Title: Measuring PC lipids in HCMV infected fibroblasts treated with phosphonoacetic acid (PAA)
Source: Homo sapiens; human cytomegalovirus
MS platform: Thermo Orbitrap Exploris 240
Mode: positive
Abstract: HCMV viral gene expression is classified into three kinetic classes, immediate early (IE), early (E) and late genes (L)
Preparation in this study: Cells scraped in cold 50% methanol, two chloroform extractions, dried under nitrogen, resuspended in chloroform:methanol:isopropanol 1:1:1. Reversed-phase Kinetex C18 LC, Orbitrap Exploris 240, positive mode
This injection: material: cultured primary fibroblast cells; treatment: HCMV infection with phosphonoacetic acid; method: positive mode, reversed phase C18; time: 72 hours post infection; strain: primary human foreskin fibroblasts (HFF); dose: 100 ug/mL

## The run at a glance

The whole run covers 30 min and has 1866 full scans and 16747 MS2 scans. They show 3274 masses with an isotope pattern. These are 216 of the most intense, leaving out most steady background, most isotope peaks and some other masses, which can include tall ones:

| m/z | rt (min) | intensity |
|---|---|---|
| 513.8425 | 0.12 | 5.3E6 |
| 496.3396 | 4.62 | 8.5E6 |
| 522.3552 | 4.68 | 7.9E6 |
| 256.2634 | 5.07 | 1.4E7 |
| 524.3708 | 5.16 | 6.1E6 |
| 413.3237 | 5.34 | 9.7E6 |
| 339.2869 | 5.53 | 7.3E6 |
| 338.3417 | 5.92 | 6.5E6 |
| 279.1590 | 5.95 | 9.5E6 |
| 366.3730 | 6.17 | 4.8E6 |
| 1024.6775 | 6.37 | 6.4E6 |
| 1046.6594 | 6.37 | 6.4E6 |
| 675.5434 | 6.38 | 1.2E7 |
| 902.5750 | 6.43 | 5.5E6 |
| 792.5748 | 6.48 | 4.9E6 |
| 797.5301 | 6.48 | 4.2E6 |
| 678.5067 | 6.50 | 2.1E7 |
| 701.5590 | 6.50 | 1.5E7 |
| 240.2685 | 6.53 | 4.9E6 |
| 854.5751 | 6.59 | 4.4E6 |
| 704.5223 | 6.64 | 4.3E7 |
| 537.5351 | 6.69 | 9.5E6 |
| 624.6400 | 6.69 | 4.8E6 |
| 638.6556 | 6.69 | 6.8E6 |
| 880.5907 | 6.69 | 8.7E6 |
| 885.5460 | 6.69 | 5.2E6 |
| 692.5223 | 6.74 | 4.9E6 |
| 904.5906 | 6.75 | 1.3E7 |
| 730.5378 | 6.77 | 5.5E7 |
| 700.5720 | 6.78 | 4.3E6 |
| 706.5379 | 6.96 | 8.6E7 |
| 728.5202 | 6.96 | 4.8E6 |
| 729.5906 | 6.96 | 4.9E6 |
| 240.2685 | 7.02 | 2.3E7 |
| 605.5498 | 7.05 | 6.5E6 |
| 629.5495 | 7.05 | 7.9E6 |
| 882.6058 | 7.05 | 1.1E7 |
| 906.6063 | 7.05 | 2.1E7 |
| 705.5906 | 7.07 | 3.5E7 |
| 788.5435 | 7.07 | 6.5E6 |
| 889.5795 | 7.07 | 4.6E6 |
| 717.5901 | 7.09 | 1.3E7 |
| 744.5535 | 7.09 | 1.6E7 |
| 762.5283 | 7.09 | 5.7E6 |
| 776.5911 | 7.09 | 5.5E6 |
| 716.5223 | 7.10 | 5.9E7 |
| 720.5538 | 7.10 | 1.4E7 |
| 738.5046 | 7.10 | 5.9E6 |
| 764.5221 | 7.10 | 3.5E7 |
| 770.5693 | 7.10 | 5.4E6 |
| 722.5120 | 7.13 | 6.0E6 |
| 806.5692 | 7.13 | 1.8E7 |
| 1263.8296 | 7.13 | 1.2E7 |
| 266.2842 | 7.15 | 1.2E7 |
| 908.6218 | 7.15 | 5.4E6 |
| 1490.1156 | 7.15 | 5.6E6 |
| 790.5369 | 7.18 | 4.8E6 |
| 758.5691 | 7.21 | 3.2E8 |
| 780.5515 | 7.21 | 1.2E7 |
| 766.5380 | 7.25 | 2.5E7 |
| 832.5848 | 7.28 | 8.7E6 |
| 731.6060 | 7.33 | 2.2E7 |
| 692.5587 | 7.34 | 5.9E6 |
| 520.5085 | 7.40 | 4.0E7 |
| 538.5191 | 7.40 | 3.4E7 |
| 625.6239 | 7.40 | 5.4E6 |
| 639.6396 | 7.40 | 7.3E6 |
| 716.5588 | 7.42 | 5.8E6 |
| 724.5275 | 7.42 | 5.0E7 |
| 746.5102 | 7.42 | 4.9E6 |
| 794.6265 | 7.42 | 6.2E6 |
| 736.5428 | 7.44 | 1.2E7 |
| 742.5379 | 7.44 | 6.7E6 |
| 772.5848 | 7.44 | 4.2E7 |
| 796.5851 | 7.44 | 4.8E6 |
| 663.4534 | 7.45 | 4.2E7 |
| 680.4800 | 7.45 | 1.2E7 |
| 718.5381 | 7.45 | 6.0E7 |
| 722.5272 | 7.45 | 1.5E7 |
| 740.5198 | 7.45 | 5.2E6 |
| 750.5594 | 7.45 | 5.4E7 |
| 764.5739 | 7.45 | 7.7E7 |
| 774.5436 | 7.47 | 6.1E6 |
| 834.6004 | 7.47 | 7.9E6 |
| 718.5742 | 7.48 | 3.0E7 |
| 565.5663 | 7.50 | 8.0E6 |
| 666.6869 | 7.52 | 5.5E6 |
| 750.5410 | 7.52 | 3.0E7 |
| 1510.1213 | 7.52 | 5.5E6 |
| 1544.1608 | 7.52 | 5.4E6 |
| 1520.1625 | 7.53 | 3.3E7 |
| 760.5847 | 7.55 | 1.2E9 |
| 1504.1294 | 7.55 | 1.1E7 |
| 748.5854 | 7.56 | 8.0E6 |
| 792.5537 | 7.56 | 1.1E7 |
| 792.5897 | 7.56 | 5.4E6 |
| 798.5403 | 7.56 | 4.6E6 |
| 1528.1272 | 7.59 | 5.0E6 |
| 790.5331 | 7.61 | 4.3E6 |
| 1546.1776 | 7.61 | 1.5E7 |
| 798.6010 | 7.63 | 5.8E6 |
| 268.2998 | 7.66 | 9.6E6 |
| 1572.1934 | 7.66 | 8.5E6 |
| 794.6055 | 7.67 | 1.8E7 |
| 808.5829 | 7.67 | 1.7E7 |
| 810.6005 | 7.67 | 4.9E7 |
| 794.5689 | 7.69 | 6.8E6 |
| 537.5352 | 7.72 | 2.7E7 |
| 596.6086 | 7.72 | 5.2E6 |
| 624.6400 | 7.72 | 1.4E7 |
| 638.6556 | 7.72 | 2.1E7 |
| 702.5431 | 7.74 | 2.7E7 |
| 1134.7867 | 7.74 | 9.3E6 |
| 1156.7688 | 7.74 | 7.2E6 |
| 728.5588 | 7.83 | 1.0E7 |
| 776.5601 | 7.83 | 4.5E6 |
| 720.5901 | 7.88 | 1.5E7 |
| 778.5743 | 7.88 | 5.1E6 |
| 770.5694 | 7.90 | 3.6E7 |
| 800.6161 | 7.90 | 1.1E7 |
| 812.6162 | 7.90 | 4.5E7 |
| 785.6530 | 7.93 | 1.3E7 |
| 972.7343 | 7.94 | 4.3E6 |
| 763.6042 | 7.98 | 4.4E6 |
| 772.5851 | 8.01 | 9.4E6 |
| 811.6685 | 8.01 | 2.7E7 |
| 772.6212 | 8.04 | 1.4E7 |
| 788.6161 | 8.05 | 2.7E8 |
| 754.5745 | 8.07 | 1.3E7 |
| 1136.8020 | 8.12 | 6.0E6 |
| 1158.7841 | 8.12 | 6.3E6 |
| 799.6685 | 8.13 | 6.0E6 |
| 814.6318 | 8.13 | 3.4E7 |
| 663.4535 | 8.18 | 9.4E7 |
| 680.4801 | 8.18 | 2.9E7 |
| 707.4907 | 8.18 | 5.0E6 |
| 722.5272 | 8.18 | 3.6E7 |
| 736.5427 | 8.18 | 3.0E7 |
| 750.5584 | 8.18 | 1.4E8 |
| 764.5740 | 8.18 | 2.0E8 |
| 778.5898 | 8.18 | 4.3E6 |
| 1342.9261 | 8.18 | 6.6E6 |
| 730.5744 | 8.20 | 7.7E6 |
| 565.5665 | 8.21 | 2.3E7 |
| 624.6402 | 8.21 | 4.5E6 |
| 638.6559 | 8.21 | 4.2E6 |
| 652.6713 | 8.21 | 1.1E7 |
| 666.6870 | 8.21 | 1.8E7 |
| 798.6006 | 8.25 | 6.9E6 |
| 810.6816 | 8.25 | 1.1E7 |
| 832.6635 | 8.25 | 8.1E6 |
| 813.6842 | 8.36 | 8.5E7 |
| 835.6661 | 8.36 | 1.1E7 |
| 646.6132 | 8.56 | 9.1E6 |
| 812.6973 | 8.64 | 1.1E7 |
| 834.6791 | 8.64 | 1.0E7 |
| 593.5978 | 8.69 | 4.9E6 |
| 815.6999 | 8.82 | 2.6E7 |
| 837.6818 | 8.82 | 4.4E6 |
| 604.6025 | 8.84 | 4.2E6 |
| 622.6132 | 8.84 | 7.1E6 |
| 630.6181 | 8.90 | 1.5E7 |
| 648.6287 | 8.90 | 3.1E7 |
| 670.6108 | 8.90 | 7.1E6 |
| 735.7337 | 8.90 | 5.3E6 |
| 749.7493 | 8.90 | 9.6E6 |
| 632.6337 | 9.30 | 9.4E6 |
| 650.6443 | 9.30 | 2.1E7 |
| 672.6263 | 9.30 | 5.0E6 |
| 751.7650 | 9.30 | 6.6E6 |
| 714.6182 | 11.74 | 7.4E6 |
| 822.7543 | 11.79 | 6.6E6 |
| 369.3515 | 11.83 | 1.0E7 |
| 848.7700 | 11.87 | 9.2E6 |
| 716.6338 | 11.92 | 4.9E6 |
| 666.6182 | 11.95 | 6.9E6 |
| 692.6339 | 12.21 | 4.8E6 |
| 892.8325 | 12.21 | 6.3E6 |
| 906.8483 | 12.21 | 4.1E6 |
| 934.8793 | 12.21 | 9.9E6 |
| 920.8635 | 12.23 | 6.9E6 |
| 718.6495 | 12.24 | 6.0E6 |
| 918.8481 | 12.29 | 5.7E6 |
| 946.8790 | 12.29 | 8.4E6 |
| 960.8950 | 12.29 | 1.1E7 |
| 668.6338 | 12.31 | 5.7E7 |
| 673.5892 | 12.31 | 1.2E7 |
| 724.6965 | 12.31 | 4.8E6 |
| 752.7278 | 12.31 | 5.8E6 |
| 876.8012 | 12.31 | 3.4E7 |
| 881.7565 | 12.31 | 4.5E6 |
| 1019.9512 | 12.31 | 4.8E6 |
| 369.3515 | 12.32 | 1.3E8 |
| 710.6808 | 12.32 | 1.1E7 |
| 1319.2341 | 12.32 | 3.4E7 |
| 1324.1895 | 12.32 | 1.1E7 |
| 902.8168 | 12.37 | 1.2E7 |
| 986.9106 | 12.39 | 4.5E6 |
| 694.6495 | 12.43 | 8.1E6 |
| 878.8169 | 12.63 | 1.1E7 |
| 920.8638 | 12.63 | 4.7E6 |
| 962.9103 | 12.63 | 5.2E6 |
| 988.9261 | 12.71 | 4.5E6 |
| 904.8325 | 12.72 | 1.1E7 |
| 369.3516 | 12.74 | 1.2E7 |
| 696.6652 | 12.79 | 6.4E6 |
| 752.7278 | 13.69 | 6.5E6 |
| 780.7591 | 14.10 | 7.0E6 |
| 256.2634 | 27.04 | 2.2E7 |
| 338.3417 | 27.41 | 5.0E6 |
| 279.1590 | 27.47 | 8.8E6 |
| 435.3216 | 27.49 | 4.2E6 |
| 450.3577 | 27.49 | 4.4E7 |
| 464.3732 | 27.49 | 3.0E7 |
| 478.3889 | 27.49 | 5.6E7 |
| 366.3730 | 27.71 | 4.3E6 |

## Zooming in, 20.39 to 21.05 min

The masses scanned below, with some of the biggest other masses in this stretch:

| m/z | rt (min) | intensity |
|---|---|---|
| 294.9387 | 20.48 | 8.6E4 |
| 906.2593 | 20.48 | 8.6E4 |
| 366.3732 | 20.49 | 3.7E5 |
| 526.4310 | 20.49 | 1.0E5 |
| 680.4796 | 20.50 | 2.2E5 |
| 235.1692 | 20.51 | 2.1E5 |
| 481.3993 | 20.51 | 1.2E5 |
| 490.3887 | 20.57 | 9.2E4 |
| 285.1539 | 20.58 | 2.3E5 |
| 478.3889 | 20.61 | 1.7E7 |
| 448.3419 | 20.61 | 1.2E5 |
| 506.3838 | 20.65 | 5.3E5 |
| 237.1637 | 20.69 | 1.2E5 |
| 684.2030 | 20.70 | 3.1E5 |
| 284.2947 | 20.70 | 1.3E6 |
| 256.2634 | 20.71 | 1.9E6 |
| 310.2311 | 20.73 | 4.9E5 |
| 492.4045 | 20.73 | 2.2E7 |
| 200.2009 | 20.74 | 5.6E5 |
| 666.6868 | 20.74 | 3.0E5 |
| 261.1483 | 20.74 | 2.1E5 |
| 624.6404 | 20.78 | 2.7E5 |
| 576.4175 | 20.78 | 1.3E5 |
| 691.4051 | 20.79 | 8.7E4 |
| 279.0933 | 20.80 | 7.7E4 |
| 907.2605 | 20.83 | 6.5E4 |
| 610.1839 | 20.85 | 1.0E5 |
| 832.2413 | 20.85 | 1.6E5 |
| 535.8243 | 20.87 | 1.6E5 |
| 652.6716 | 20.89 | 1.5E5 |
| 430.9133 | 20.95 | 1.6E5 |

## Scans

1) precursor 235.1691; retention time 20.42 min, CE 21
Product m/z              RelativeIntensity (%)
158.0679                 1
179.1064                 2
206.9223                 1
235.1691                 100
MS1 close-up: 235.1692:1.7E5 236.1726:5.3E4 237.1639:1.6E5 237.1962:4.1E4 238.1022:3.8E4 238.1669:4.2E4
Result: Precursor loses C4H8 to 179.1064. Tentative composition C15H23O2+.

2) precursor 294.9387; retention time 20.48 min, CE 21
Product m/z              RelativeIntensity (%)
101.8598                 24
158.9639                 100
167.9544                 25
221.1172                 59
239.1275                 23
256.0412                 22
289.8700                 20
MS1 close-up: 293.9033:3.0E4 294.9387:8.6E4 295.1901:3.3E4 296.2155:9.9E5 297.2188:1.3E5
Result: Likely salt cluster ion. A better scan would help confirm this.

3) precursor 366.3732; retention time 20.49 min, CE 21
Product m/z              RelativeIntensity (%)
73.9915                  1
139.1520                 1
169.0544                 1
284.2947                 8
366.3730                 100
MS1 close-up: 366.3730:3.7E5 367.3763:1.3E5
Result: Tentative composition C24H48NO+.
Possible structures for C24H47NO [M+H]+ (probability): N-cyclohexyloctadecanamide, CCCCCCCCCCCCCCCCCC(=O)NC1CCCCC1, p=0.14; other, p=0.86

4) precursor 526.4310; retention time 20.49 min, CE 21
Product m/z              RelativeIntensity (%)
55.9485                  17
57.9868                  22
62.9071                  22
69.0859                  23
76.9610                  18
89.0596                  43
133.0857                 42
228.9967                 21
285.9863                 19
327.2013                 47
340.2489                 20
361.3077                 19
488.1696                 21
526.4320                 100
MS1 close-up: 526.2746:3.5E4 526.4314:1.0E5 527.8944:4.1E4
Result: Ion formula C27H60NO8+; adduct and structure open. A better scan would help confirm this.

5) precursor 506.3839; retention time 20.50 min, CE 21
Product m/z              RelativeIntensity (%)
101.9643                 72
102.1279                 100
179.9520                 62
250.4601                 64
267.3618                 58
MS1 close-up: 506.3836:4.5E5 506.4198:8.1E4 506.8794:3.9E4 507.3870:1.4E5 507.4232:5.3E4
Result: Tentative composition C30H52NO5+. Some main peaks are unassigned, so the spectrum may be mixed.

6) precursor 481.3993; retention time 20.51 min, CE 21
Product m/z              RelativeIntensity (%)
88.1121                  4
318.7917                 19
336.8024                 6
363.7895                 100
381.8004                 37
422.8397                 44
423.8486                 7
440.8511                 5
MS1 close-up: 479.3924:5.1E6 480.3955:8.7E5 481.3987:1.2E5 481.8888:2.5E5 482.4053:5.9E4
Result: Tentative composition C28H53N2O4+. Another ion of the same compound would help confirm this. Some main peaks are unassigned, so the spectrum may be mixed. The spectrum may be mixed.

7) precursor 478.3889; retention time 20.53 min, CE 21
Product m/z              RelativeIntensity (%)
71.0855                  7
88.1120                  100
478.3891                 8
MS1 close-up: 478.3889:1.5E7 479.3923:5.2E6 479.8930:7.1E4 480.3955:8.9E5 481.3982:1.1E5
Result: Tentative composition C29H52NO4+.

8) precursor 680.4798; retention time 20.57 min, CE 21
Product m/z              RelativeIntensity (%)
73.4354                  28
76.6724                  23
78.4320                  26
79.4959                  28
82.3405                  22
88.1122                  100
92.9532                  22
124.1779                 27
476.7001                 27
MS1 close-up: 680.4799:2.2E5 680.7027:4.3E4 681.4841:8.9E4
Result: Ion formula C42H67NO4P+; adduct and structure open. Another ion of the same compound would help confirm this. Some main peaks are unassigned, so the spectrum may be mixed.

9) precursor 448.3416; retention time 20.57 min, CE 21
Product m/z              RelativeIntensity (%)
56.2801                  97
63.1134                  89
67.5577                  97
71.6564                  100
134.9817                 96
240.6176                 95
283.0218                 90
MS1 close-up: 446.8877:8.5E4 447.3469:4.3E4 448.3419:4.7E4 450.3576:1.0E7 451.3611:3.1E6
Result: Tentative composition C27H46NO4+. A better scan would help confirm this. Some main peaks are unassigned, so the spectrum may be mixed.

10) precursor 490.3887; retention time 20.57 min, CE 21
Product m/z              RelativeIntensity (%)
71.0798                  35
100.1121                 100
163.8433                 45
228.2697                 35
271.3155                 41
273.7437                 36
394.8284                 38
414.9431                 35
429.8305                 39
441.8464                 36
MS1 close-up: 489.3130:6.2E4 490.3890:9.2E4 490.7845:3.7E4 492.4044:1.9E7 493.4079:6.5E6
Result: Tentative composition C30H52NO4+. Some main peaks are unassigned, so the spectrum may be mixed.

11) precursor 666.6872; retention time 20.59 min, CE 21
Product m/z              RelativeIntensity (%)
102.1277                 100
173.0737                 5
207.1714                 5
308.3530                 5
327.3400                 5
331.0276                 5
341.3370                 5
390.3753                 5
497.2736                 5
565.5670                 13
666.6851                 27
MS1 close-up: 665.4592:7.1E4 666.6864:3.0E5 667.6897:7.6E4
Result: Candidate ion formulas, none certain: C42H88N3O2+, score 0.16.

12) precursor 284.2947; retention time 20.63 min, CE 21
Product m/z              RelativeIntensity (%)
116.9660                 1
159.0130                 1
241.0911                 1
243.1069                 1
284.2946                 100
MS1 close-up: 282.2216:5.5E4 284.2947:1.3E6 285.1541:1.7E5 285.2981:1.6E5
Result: Ion formula C18H38NO+; adduct and structure open. May be an in-source fragment.

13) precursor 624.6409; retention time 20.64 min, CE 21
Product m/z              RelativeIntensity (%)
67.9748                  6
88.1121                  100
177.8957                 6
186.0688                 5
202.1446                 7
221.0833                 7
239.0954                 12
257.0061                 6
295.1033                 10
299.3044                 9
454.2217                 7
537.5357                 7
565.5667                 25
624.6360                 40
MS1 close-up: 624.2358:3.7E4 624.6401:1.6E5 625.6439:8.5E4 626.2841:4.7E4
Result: Precursor loses C3H9N to 565.5667.

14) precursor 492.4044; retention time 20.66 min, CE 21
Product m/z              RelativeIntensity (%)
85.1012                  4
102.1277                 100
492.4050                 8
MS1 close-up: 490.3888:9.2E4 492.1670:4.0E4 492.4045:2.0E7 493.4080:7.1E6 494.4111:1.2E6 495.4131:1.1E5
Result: Tentative composition C30H54NO4+. A better scan would help confirm this.

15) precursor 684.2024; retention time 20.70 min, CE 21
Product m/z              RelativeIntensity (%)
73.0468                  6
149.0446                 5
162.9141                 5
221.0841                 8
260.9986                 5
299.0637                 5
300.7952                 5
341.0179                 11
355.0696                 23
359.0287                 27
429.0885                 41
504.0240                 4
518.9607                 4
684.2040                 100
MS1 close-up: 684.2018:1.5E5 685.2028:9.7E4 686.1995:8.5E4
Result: Likely siloxane background ion.

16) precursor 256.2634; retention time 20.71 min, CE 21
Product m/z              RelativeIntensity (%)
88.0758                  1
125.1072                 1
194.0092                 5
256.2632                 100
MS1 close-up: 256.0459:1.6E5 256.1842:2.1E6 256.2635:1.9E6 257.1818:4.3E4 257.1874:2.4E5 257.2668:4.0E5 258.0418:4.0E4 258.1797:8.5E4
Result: Ion formula C16H34NO+; adduct and structure open. May be an in-source fragment. The spectrum may be mixed.

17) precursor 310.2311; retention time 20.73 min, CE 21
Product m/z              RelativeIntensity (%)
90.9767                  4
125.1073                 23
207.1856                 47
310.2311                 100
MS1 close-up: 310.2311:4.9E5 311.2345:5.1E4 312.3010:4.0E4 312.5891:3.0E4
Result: Tentative composition C17H32N3S+.
Possible structures for C17H31N3S [M+H]+ (probability): N,N'-dicyclohexylthiomorpholine-4-carboximidamide, C1CCC(N=C(NC2CCCCC2)N2CCSCC2)CC1, p=0.46; other, p=0.54

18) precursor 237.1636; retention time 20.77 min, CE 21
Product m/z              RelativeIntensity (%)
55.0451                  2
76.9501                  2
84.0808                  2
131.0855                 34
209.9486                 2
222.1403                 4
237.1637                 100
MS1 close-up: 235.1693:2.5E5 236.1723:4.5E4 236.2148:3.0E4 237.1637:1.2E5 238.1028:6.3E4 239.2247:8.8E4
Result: Tentative composition C18H21+.

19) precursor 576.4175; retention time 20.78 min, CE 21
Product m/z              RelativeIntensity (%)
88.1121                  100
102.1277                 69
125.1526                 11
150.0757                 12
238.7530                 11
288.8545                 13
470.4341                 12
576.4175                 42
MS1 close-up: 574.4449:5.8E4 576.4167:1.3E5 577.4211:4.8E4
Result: Candidate ion formulas, none certain: C34H59NO4P+, score 0.44.

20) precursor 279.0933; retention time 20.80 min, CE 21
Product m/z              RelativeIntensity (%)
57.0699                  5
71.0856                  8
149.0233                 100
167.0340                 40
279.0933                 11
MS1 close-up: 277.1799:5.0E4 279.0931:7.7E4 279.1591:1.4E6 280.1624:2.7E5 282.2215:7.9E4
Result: Unassigned. The spectrum may be mixed.

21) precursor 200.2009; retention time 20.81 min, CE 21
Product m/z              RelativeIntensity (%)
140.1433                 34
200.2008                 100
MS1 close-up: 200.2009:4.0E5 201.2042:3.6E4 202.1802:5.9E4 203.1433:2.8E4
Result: Likely formula C12H25NO ([M+H]+, ion C12H26NO+).

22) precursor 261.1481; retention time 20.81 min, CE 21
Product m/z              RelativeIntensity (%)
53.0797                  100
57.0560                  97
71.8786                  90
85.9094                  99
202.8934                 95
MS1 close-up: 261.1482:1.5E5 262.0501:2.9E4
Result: Tentative composition C16H21O3+. Another ion of the same compound would help confirm this.

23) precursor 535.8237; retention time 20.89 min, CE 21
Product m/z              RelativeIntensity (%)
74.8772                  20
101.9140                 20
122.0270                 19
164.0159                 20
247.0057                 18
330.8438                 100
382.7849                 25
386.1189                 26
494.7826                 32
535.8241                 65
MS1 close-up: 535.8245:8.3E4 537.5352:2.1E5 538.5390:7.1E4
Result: Likely inorganic or metal-containing ion.

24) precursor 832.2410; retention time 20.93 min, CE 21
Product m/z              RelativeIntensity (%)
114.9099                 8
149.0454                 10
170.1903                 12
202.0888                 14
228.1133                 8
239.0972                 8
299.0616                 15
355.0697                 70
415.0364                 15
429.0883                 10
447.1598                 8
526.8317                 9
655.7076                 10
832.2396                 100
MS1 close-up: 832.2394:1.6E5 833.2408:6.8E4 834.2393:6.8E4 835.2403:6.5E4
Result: Likely siloxane background ion. A better scan would help confirm this.

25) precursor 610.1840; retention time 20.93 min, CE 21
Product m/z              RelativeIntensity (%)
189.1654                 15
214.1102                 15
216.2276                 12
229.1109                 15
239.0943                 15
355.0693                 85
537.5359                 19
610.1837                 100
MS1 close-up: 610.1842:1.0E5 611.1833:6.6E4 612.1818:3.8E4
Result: Likely siloxane background ion. A better scan would help confirm this.

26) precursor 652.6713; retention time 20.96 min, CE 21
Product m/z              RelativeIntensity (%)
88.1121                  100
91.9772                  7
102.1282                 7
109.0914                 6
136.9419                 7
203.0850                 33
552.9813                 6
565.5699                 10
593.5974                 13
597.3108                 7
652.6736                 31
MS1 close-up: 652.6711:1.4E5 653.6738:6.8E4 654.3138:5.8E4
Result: Precursor loses C3H9N to 593.5974. Candidate ion formulas, none certain: C41H86N3O2+, score 0.44.

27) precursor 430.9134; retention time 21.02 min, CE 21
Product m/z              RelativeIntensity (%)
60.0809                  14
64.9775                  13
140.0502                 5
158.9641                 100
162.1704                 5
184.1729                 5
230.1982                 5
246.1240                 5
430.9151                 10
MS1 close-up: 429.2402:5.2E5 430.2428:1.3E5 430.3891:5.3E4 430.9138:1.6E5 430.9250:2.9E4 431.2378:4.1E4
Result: Likely salt cluster ion. A better scan would help confirm this. The spectrum may be mixed.

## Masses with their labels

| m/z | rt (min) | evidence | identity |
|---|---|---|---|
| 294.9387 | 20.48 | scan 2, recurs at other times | probably a salt cluster ion (perhaps background, or a peak's tail) |
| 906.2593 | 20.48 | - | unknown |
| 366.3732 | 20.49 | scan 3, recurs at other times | tentatively C24H48NO+ (perhaps background, or a peak's tail) |
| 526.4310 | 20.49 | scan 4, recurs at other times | probably C27H60NO8+ (perhaps background, or a peak's tail) |
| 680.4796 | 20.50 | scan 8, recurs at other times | probably C42H67NO4P+ (the spectrum may be mixed) (perhaps background, or a peak's tail) |
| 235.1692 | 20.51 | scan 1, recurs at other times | tentatively C15H23O2+ (perhaps background, or a peak's tail) |
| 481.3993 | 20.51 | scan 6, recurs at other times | tentatively C28H53N2O4+ (the spectrum may be mixed) (perhaps background, or a peak's tail) |
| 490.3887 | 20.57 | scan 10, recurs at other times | tentatively C30H52NO4+ (the spectrum may be mixed) (perhaps background, or a peak's tail) |
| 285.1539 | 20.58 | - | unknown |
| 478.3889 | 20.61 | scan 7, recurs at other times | tentatively C29H52NO4+ (perhaps background, or a peak's tail) |
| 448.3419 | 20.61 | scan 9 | tentatively C27H46NO4+ (the spectrum may be mixed) |
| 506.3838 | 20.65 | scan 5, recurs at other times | tentatively C30H52NO5+ (the spectrum may be mixed) (perhaps background, or a peak's tail) |
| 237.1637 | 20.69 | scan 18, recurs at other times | tentatively C18H21+ (perhaps background, or a peak's tail) |
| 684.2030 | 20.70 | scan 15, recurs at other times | probably a siloxane background ion (perhaps background, or a peak's tail) |
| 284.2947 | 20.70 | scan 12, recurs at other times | probably C18H38NO+ (perhaps background, or a peak's tail) |
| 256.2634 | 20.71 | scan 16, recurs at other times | probably C16H34NO+ (the spectrum may be mixed) (perhaps background, or a peak's tail) |
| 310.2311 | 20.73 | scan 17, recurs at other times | tentatively C17H32N3S+ (perhaps background, or a peak's tail) |
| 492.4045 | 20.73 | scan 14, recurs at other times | tentatively C30H54NO4+ (perhaps background, or a peak's tail) |
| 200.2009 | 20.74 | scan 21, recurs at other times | probably C12H25NO [M+H]+ (perhaps background, or a peak's tail) |
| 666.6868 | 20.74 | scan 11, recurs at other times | unknown (perhaps background, or a peak's tail) |
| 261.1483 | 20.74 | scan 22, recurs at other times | tentatively C16H21O3+ (perhaps background, or a peak's tail) |
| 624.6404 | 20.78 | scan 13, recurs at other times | unknown (perhaps background, or a peak's tail) |
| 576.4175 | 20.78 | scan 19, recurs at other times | unknown (perhaps background, or a peak's tail) |
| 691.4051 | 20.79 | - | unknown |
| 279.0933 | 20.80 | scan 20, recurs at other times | unknown (perhaps background, or a peak's tail) |
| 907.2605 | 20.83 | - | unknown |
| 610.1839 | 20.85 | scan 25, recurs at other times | probably a siloxane background ion (perhaps background, or a peak's tail) |
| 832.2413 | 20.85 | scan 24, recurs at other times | probably a siloxane background ion (perhaps background, or a peak's tail) |
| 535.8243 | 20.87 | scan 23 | probably an inorganic or metal-containing ion |
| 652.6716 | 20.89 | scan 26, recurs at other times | unknown (perhaps background, or a peak's tail) |
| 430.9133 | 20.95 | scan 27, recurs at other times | probably a salt cluster ion (perhaps background, or a peak's tail) |